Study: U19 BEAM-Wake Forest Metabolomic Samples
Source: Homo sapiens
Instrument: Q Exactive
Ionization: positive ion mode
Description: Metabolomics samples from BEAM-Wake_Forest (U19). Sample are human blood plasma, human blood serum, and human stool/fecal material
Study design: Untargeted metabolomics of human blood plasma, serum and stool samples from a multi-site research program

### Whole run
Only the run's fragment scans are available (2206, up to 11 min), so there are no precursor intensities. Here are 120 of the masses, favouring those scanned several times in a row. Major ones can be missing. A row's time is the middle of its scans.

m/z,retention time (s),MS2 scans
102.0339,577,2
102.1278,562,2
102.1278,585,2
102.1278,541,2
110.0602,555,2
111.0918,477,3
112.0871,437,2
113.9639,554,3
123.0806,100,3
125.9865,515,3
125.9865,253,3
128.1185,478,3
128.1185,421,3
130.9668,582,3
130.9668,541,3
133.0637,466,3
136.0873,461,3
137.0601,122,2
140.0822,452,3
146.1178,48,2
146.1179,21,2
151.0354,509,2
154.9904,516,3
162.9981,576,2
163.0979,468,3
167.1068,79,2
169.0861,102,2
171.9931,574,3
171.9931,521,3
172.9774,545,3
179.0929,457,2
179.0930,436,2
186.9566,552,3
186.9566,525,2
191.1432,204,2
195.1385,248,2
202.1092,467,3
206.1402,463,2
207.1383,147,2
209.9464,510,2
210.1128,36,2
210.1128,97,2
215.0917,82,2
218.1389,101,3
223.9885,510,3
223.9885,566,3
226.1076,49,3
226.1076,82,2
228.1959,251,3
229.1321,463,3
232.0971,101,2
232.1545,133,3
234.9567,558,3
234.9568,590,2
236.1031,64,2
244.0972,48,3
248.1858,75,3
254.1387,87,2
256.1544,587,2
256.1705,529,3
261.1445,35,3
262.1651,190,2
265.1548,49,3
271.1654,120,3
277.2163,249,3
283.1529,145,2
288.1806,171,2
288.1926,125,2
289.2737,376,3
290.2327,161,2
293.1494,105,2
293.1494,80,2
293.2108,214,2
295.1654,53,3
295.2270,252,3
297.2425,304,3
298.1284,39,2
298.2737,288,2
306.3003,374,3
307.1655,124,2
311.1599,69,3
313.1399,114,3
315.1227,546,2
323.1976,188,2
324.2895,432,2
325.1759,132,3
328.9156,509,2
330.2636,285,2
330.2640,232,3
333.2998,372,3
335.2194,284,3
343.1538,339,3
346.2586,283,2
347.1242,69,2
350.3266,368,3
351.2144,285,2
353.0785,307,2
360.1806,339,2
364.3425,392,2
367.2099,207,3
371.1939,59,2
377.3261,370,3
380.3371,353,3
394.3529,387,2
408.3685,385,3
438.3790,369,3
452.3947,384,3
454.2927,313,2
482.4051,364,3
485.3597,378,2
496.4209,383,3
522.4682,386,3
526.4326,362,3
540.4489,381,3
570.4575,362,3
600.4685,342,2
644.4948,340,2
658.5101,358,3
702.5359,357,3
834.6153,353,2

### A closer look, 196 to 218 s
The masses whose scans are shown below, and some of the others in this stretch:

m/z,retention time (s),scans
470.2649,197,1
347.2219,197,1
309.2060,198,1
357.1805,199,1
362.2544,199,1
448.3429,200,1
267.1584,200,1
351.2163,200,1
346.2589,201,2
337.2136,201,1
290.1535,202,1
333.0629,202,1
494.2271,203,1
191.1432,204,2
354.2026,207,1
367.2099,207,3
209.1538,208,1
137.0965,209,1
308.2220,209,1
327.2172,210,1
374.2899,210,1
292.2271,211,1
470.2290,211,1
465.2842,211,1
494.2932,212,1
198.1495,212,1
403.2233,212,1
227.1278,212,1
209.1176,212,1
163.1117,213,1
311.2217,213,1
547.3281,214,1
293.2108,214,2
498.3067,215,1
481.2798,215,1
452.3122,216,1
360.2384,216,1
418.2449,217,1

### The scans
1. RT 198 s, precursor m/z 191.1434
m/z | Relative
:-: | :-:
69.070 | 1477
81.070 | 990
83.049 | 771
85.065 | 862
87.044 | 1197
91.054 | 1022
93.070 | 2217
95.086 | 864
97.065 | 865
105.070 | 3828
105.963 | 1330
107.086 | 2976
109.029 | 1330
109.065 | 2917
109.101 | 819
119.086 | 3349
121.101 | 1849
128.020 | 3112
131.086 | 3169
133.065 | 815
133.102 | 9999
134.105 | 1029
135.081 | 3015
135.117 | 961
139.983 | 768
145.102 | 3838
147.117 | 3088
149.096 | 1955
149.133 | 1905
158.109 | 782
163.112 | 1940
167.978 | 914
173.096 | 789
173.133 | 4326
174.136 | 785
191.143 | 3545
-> Ion formula C13H19O+; adduct and structure open.
Annotated peaks: 69.070: C5H9+; 81.070: C6H9+; 83.049: C5H7O+; 85.065: C5H9O+; 91.054: C7H7+; 93.070: C7H9+; 95.086: C7H11+; 97.065: C6H9O+; 105.070: C8H9+; 107.086: C8H11+; 109.065: C7H9O+; 109.101: C8H13+; 119.086: C9H11+; 121.101: C9H13+; 131.086: C10H11+; 133.065: C9H9O+; 133.102: C10H13+; 135.081: C9H11O+; 135.117: C10H15+; 145.102: C11H13+; 147.117: C11H15+; 149.096: C10H13O+; 149.133: C11H17+; 163.112: C11H15O+; 173.133: C13H17+; 191.143: precursor

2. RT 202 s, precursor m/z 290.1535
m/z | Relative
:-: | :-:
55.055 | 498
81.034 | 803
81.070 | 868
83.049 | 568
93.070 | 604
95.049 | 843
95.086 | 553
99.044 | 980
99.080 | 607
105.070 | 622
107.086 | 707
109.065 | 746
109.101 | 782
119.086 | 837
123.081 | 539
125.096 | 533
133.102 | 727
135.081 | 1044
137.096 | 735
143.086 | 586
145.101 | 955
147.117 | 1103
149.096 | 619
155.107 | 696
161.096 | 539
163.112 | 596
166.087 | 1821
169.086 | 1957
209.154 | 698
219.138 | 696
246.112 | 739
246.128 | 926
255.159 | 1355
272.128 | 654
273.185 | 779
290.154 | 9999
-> By mass alone: 163.112 C11H15O+, 155.107 C9H15O2+, 149.096 C10H13O+, 147.117 C11H15+, 145.101 C11H13+, 143.086 C11H11+, 137.096 C9H13O+, 135.081 C9H11O+, 133.102 C10H13+, 125.096 C8H13O+, 123.081 C8H11O+, 119.086 C9H11+, 109.101 C8H13+, 109.065 C7H9O+, 107.086 C8H11+, 105.070 C8H9+, 99.080 C6H11O+, 99.044 C5H7O2+, 95.086 C7H11+, 95.049 C6H7O+, 93.070 C7H9+, 83.049 C5H7O+, 81.070 C6H9+, 81.034 C5H5O+, 55.055 C4H7+. No formula scored well. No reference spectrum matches.

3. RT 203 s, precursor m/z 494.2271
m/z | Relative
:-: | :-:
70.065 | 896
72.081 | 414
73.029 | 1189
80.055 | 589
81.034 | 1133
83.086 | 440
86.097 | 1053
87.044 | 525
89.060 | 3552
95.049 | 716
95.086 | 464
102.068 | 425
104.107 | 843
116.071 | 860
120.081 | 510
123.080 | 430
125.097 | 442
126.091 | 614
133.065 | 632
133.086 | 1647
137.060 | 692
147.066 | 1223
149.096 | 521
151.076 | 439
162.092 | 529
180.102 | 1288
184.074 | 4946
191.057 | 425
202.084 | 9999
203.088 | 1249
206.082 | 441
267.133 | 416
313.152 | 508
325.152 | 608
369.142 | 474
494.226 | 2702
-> By mass alone: 149.096 C10H13O+, 147.066 C6H11O4+, 133.086 C6H13O3+, 126.091 C7H12NO+, 120.081 C8H10N+, 116.071 C5H10NO2+, 104.107 C5H14NO+, 95.049 C6H7O+, 89.060 C4H9O2+, 87.044 C4H7O2+, 86.097 C5H12N+, 81.034 C5H5O+, 73.029 C3H5O2+, 70.065 C4H8N+. No formula scored well. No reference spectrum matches.

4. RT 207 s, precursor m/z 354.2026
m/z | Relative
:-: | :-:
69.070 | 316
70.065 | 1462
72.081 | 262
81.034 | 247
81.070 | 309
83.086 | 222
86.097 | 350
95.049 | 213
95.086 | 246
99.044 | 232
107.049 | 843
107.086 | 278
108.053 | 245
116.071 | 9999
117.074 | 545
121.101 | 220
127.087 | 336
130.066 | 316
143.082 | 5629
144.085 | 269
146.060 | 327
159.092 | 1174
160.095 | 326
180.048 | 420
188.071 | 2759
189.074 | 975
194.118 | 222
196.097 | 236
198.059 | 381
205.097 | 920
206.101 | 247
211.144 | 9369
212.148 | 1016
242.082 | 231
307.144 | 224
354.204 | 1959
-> Tentative composition C17H28N3O5+. This spectrum alone may not be enough to confirm it.
Annotated peaks: 70.065: C4H8N+; 107.049: C7H7O+; 116.071: C5H10NO2+; 143.082: C6H11N2O2+; 159.092: C10H11N2+; 188.071: C11H10NO2+; 205.097: C11H13N2O2+; 211.144: C11H19N2O2+; 354.204: precursor

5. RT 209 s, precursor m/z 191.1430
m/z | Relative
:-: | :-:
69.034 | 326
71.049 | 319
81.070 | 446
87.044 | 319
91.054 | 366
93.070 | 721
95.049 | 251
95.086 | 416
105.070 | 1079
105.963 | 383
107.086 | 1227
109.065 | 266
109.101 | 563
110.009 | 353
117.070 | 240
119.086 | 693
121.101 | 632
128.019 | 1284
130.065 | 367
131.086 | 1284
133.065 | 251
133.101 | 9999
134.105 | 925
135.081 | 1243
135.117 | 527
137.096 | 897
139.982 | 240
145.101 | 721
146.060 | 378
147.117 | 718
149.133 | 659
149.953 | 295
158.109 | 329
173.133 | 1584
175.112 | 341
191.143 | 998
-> Ion formula C13H19O+; adduct and structure open.
Annotated peaks: 81.070: C6H9+; 93.070: C7H9+; 95.086: C7H11+; 105.070: C8H9+; 107.086: C8H11+; 109.101: C8H13+; 119.086: C9H11+; 121.101: C9H13+; 131.086: C10H11+; 133.101: C10H13+; 135.081: C9H11O+; 135.117: C10H15+; 137.096: C9H13O+; 145.101: C11H13+; 147.117: C11H15+; 149.133: C11H17+; 173.133: C13H17+; 191.143: precursor

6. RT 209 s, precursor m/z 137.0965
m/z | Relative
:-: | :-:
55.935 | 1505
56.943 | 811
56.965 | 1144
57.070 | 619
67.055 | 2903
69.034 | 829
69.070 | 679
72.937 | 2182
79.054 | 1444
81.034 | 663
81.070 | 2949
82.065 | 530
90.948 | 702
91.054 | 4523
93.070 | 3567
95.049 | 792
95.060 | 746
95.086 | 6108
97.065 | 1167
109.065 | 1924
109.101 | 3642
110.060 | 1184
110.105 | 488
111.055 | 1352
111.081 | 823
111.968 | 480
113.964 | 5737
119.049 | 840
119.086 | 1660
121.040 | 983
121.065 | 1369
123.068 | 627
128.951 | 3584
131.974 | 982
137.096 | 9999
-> Ion formula C9H13O+; adduct and structure open.
Annotated peaks: 57.070: C4H9+; 67.055: C5H7+; 69.034: C4H5O+; 69.070: C5H9+; 79.054: C6H7+; 81.034: C5H5O+; 81.070: C6H9+; 91.054: C7H7+; 93.070: C7H9+; 95.049: C6H7O+; 95.086: C7H11+; 97.065: C6H9O+; 109.065: C7H9O+; 109.101: C8H13+; 111.081: C7H11O+; 119.086: C9H11+; 121.065: C8H9O+; 137.096: precursor

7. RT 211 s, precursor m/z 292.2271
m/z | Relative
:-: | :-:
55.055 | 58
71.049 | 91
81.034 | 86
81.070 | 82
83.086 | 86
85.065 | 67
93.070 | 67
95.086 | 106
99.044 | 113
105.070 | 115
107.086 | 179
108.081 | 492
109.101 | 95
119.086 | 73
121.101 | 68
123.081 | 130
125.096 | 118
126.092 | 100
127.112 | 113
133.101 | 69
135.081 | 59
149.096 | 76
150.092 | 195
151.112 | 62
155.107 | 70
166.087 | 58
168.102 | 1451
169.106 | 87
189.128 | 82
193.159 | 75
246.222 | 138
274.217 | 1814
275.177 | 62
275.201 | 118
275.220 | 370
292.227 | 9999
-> Ion C18H30NO2+, likely [M+H]+ of C18H29NO2; structure open.
Annotated peaks: 71.049: C4H7O+; 81.034: C5H5O+; 81.070: C6H9+; 83.086: C6H11+; 95.086: C7H11+; 99.044: C5H7O2+; 105.070: C8H9+; 107.086: C8H11+; 108.081: C7H10N+; 109.101: C8H13+; 119.086: C9H11+; 123.081: C8H11O+; 125.096: C8H13O+; 126.092: C7H12NO+; 127.112: C8H15O+; 149.096: C10H13O+; 150.092: C9H12NO+; 168.102: C9H14NO2+; 189.128: C13H17O+; 193.159: C13H21O+; 246.222: C17H28N+; 274.217: C18H28NO+; 275.201: C18H27O2+; 292.227: precursor

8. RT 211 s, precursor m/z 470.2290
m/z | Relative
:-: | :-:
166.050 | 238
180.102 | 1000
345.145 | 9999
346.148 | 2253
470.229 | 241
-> Candidate ion formulas, none certain: C25H32N3O6+ 0.52. The first would be C25H31N3O6 as [M+H]+. Under C25H32N3O6+: fragment formulas: 345.145 C18H21N2O5+, 180.102 C10H14NO2+. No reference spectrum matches.

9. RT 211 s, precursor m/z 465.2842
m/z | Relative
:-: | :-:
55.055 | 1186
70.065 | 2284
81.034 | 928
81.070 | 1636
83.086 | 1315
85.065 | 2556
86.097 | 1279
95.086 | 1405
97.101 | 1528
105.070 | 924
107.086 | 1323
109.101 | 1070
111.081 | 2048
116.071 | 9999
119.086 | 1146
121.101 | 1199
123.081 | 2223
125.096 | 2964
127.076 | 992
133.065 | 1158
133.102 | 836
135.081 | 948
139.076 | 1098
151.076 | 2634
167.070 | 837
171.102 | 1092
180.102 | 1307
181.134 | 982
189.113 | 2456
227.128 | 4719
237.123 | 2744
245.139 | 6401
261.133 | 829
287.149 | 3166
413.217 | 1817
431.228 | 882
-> By mass alone: 171.102 C9H15O3+, 151.076 C9H11O2+, 139.076 C8H11O2+, 135.081 C9H11O+, 133.102 C10H13+, 127.076 C7H11O2+, 125.096 C8H13O+, 123.081 C8H11O+, 121.101 C9H13+, 119.086 C9H11+, 116.071 C5H10NO2+, 111.081 C7H11O+, 109.101 C8H13+, 107.086 C8H11+, 105.070 C8H9+, 97.101 C7H13+, 95.086 C7H11+, 86.097 C5H12N+, 85.065 C5H9O+, 83.086 C6H11+, 81.070 C6H9+, 81.034 C5H5O+, 70.065 C4H8N+, 55.055 C4H7+. No formula scored well. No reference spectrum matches.

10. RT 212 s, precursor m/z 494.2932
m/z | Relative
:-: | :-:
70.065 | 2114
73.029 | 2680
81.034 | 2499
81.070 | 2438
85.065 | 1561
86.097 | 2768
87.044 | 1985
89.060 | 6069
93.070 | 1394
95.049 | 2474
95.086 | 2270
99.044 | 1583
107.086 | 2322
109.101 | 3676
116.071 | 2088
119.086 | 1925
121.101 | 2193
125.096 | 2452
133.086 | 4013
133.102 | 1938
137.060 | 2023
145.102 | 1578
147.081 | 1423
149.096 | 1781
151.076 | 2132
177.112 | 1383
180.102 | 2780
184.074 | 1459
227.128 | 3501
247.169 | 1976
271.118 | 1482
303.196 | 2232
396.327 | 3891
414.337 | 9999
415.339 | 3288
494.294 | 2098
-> Tentative composition C27H44NO5S+.
Annotated peaks: 70.065: C4H8N+; 73.029: C3H5O2+; 81.034: C5H5O+; 81.070: C6H9+; 85.065: C5H9O+; 86.097: C5H12N+; 87.044: C4H7O2+; 93.070: C7H9+; 95.049: C6H7O+; 95.086: C7H11+; 99.044: C5H7O2+; 107.086: C8H11+; 109.101: C8H13+; 116.071: C5H10NO2+; 119.086: C9H11+; 121.101: C9H13+; 125.096: C8H13O+; 133.102: C10H13+; 137.060: C8H9O2+; 145.102: C11H13+; 147.081: C10H11O+; 149.096: C10H13O+; 151.076: C9H11O2+; 180.102: C10H14NO2+; 227.128: C12H19O4+; 247.169: C16H23O2+; 303.196: C19H27O3+; 396.327: C27H42NO+; 414.337: C27H44NO2+; 494.294: precursor

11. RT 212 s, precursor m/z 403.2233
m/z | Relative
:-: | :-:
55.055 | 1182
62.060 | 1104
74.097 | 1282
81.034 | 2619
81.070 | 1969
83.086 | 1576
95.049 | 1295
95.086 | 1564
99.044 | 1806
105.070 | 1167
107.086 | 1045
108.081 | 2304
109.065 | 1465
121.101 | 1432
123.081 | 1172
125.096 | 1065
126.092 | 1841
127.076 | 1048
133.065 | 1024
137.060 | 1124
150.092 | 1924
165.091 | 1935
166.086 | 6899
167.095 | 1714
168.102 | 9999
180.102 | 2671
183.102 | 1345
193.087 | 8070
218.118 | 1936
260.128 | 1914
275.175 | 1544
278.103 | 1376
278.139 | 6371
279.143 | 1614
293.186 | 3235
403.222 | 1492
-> Candidate ion formulas, none certain: C22H31N2O5+ 0.74. The first would be C22H30N2O5 as [M+H]+. Under C22H31N2O5+: peaks explained: 293.186 C16H25N2O3+, 278.139 C15H20NO4+, 278.103 C14H16NO5+, 275.175 C16H23N2O2+, 260.128 C15H18NO3+, 218.118 C13H16NO2+, 193.087 C11H13O3+, 183.102 C10H15O3+, 180.102 C10H14NO2+, 168.102 C9H14NO2+, 166.086 C9H12NO2+, 165.091 C10H13O2+, 150.092 C9H12NO+, 137.060 C8H9O2+, 133.065 C9H9O+, 127.076 C7H11O2+, 126.092 C7H12NO+, 125.096 C8H13O+, 123.081 C8H11O+, 121.101 C9H13+, 109.065 C7H9O+, 108.081 C7H10N+, 107.086 C8H11+, 105.070 C8H9+, 99.044 C5H7O2+, 95.086 C7H11+, 95.049 C6H7O+, 83.086 C6H11+, 81.070 C6H9+, 81.034 C5H5O+, 74.097 C4H12N+, 62.060 C2H8NO+, 55.055 C4H7+. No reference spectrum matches.

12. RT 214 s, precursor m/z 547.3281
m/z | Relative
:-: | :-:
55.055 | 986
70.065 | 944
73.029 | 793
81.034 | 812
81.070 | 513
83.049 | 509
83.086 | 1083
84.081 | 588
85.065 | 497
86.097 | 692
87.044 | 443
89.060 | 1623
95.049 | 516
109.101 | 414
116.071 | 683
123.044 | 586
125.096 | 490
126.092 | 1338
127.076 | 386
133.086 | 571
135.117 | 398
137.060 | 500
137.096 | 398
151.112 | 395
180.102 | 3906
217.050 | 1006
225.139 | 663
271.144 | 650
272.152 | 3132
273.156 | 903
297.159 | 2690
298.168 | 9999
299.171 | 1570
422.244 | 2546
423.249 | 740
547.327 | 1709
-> Ion C32H43N4O4+, likely [M+H]+ of C32H42N4O4; structure open. This scan alone may not settle the call.
Annotated peaks: 55.055: C4H7+; 70.065: C4H8N+; 73.029: C3H5O2+; 81.034: C5H5O+; 81.070: C6H9+; 83.049: C5H7O+; 83.086: C6H11+; 84.081: C5H10N+; 85.065: C5H9O+; 86.097: C5H12N+; 87.044: C4H7O2+; 95.049: C6H7O+; 109.101: C8H13+; 116.071: C5H10NO2+; 123.044: C7H7O2+; 125.096: C8H13O+; 126.092: C7H12NO+; 137.060: C8H9O2+; 180.102: C10H14NO2+; 217.050: C12H9O4+; 225.139: C15H17N2+; 271.144: C16H19N2O2+; 272.152: C16H20N2O2+•; 297.159: C18H21N2O2+; 298.168: C18H22N2O2+•; 422.244: C25H32N3O3+; 547.327: precursor

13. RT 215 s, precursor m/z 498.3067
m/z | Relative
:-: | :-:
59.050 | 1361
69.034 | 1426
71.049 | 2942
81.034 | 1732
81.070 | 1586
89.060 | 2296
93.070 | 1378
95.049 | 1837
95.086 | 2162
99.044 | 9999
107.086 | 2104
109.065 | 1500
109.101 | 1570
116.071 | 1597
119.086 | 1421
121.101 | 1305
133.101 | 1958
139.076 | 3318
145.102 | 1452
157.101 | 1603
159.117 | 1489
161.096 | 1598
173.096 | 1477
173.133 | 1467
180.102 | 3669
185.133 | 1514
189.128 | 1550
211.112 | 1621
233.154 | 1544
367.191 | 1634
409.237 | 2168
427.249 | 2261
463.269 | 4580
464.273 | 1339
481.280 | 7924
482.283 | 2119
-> Tentative composition C26H44NO8+.
Annotated peaks: 59.050: C3H7O+; 69.034: C4H5O+; 71.049: C4H7O+; 81.034: C5H5O+; 81.070: C6H9+; 89.060: C4H9O2+; 93.070: C7H9+; 95.049: C6H7O+; 95.086: C7H11+; 99.044: C5H7O2+; 107.086: C8H11+; 109.065: C7H9O+; 109.101: C8H13+; 119.086: C9H11+; 121.101: C9H13+; 133.101: C10H13+; 139.076: C8H11O2+; 145.102: C11H13+; 157.101: C12H13+; 159.117: C12H15+; 161.096: C11H13O+; 173.096: C12H13O+; 173.133: C13H17+; 180.102: C10H14NO2+; 185.133: C14H17+; 189.128: C13H17O+; 211.112: C15H15O+; 233.154: C15H21O2+; 367.191: C23H27O4+; 409.237: C26H33O4+; 427.249: C26H35O5+; 463.269: C26H39O7+; 481.280: C26H41O8+

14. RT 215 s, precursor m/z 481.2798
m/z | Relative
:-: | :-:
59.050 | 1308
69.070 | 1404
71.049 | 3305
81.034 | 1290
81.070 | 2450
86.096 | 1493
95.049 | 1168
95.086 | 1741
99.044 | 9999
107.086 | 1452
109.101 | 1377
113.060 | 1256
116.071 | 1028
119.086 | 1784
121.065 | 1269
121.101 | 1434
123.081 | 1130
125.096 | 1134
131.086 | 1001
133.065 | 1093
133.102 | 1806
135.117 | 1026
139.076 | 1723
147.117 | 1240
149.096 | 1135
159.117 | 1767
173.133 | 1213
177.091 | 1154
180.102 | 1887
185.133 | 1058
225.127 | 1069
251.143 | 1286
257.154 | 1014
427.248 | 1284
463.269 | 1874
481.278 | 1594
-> Formula only (level 4): ion C26H41O8+; adduct uncertain.
Annotated peaks: 59.050: C3H7O+; 69.070: C5H9+; 71.049: C4H7O+; 81.034: C5H5O+; 81.070: C6H9+; 95.049: C6H7O+; 95.086: C7H11+; 99.044: C5H7O2+; 107.086: C8H11+; 109.101: C8H13+; 113.060: C6H9O2+; 119.086: C9H11+; 121.065: C8H9O+; 121.101: C9H13+; 123.081: C8H11O+; 125.096: C8H13O+; 131.086: C10H11+; 133.065: C9H9O+; 133.102: C10H13+; 135.117: C10H15+; 139.076: C8H11O2+; 147.117: C11H15+; 149.096: C10H13O+; 159.117: C12H15+; 173.133: C13H17+; 177.091: C11H13O2+; 185.133: C14H17+; 225.127: C16H17O+; 251.143: C18H19O+; 257.154: C17H21O2+; 427.248: C26H35O5+; 463.269: C26H39O7+; 481.278: precursor

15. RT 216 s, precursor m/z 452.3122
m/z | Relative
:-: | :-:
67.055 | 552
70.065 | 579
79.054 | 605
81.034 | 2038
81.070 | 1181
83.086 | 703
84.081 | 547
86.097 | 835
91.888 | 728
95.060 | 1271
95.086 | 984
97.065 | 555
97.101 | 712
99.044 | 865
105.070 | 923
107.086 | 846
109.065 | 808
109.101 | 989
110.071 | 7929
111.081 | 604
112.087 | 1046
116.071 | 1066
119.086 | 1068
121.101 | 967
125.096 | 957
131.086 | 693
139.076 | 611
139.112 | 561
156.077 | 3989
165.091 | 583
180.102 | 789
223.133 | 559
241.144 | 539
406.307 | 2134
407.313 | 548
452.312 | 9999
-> Ion C24H42N3O5+, likely [M+H]+ of C24H41N3O5; structure open.
Annotated peaks: 67.055: C5H7+; 70.065: C4H8N+; 79.054: C6H7+; 81.034: C5H5O+; 81.070: C6H9+; 83.086: C6H11+; 84.081: C5H10N+; 86.097: C5H12N+; 95.060: C5H7N2+; 95.086: C7H11+; 97.065: C6H9O+; 97.101: C7H13+; 99.044: C5H7O2+; 105.070: C8H9+; 107.086: C8H11+; 109.065: C7H9O+; 109.101: C8H13+; 110.071: C5H8N3+; 111.081: C7H11O+; 112.087: C5H10N3+; 116.071: C5H10NO2+; 119.086: C9H11+; 121.101: C9H13+; 125.096: C8H13O+; 131.086: C10H11+; 139.076: C8H11O2+; 139.112: C9H15O+; 156.077: C6H10N3O2+; 165.091: C10H13O2+; 180.102: C10H14NO2+; 223.133: C13H19O3+; 241.144: C13H21O4+; 406.307: C23H40N3O3+; 452.312: precursor

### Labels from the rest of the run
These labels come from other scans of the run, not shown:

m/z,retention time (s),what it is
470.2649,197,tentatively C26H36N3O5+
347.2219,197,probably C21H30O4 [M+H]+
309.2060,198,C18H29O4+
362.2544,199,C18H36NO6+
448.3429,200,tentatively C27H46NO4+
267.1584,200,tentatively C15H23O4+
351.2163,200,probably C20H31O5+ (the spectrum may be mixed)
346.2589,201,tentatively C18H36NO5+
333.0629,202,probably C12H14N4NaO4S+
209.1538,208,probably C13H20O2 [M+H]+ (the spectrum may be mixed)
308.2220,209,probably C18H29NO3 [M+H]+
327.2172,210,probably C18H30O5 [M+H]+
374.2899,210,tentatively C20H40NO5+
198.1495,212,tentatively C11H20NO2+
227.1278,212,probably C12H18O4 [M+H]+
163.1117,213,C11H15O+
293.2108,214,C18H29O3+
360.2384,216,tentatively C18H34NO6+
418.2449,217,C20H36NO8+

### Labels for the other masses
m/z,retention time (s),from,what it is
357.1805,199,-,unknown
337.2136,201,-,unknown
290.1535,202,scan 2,unknown
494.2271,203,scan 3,unknown
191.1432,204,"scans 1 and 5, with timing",probably [M+H-H2O]+ of the molecule that gives 209.1538 (C13H20O2)
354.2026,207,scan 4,tentatively C17H28N3O5+
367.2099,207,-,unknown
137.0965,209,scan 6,C9H13O+
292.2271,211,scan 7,probably C18H29NO2 [M+H]+
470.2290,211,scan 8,unknown
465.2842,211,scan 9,unknown
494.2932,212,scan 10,tentatively C27H44NO5S+
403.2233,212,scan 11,unknown
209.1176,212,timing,probably [M+H-H2O]+ of the molecule that gives 227.1278 (C12H18O4)
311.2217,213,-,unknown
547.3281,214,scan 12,probably C32H42N4O4 [M+H]+
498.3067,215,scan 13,tentatively C26H44NO8+
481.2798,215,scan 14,C26H41O8+
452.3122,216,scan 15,probably C24H41N3O5 [M+H]+

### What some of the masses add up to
- At 208 s, 2 masses probably come from one molecule, C13H20O2: 209.1538 [M+H]+ and 191.1432 [M+H-H2O]+.
- At 212 s, 2 masses probably come from one molecule, C12H18O4: 227.1278 [M+H]+ and 209.1176 [M+H-H2O]+.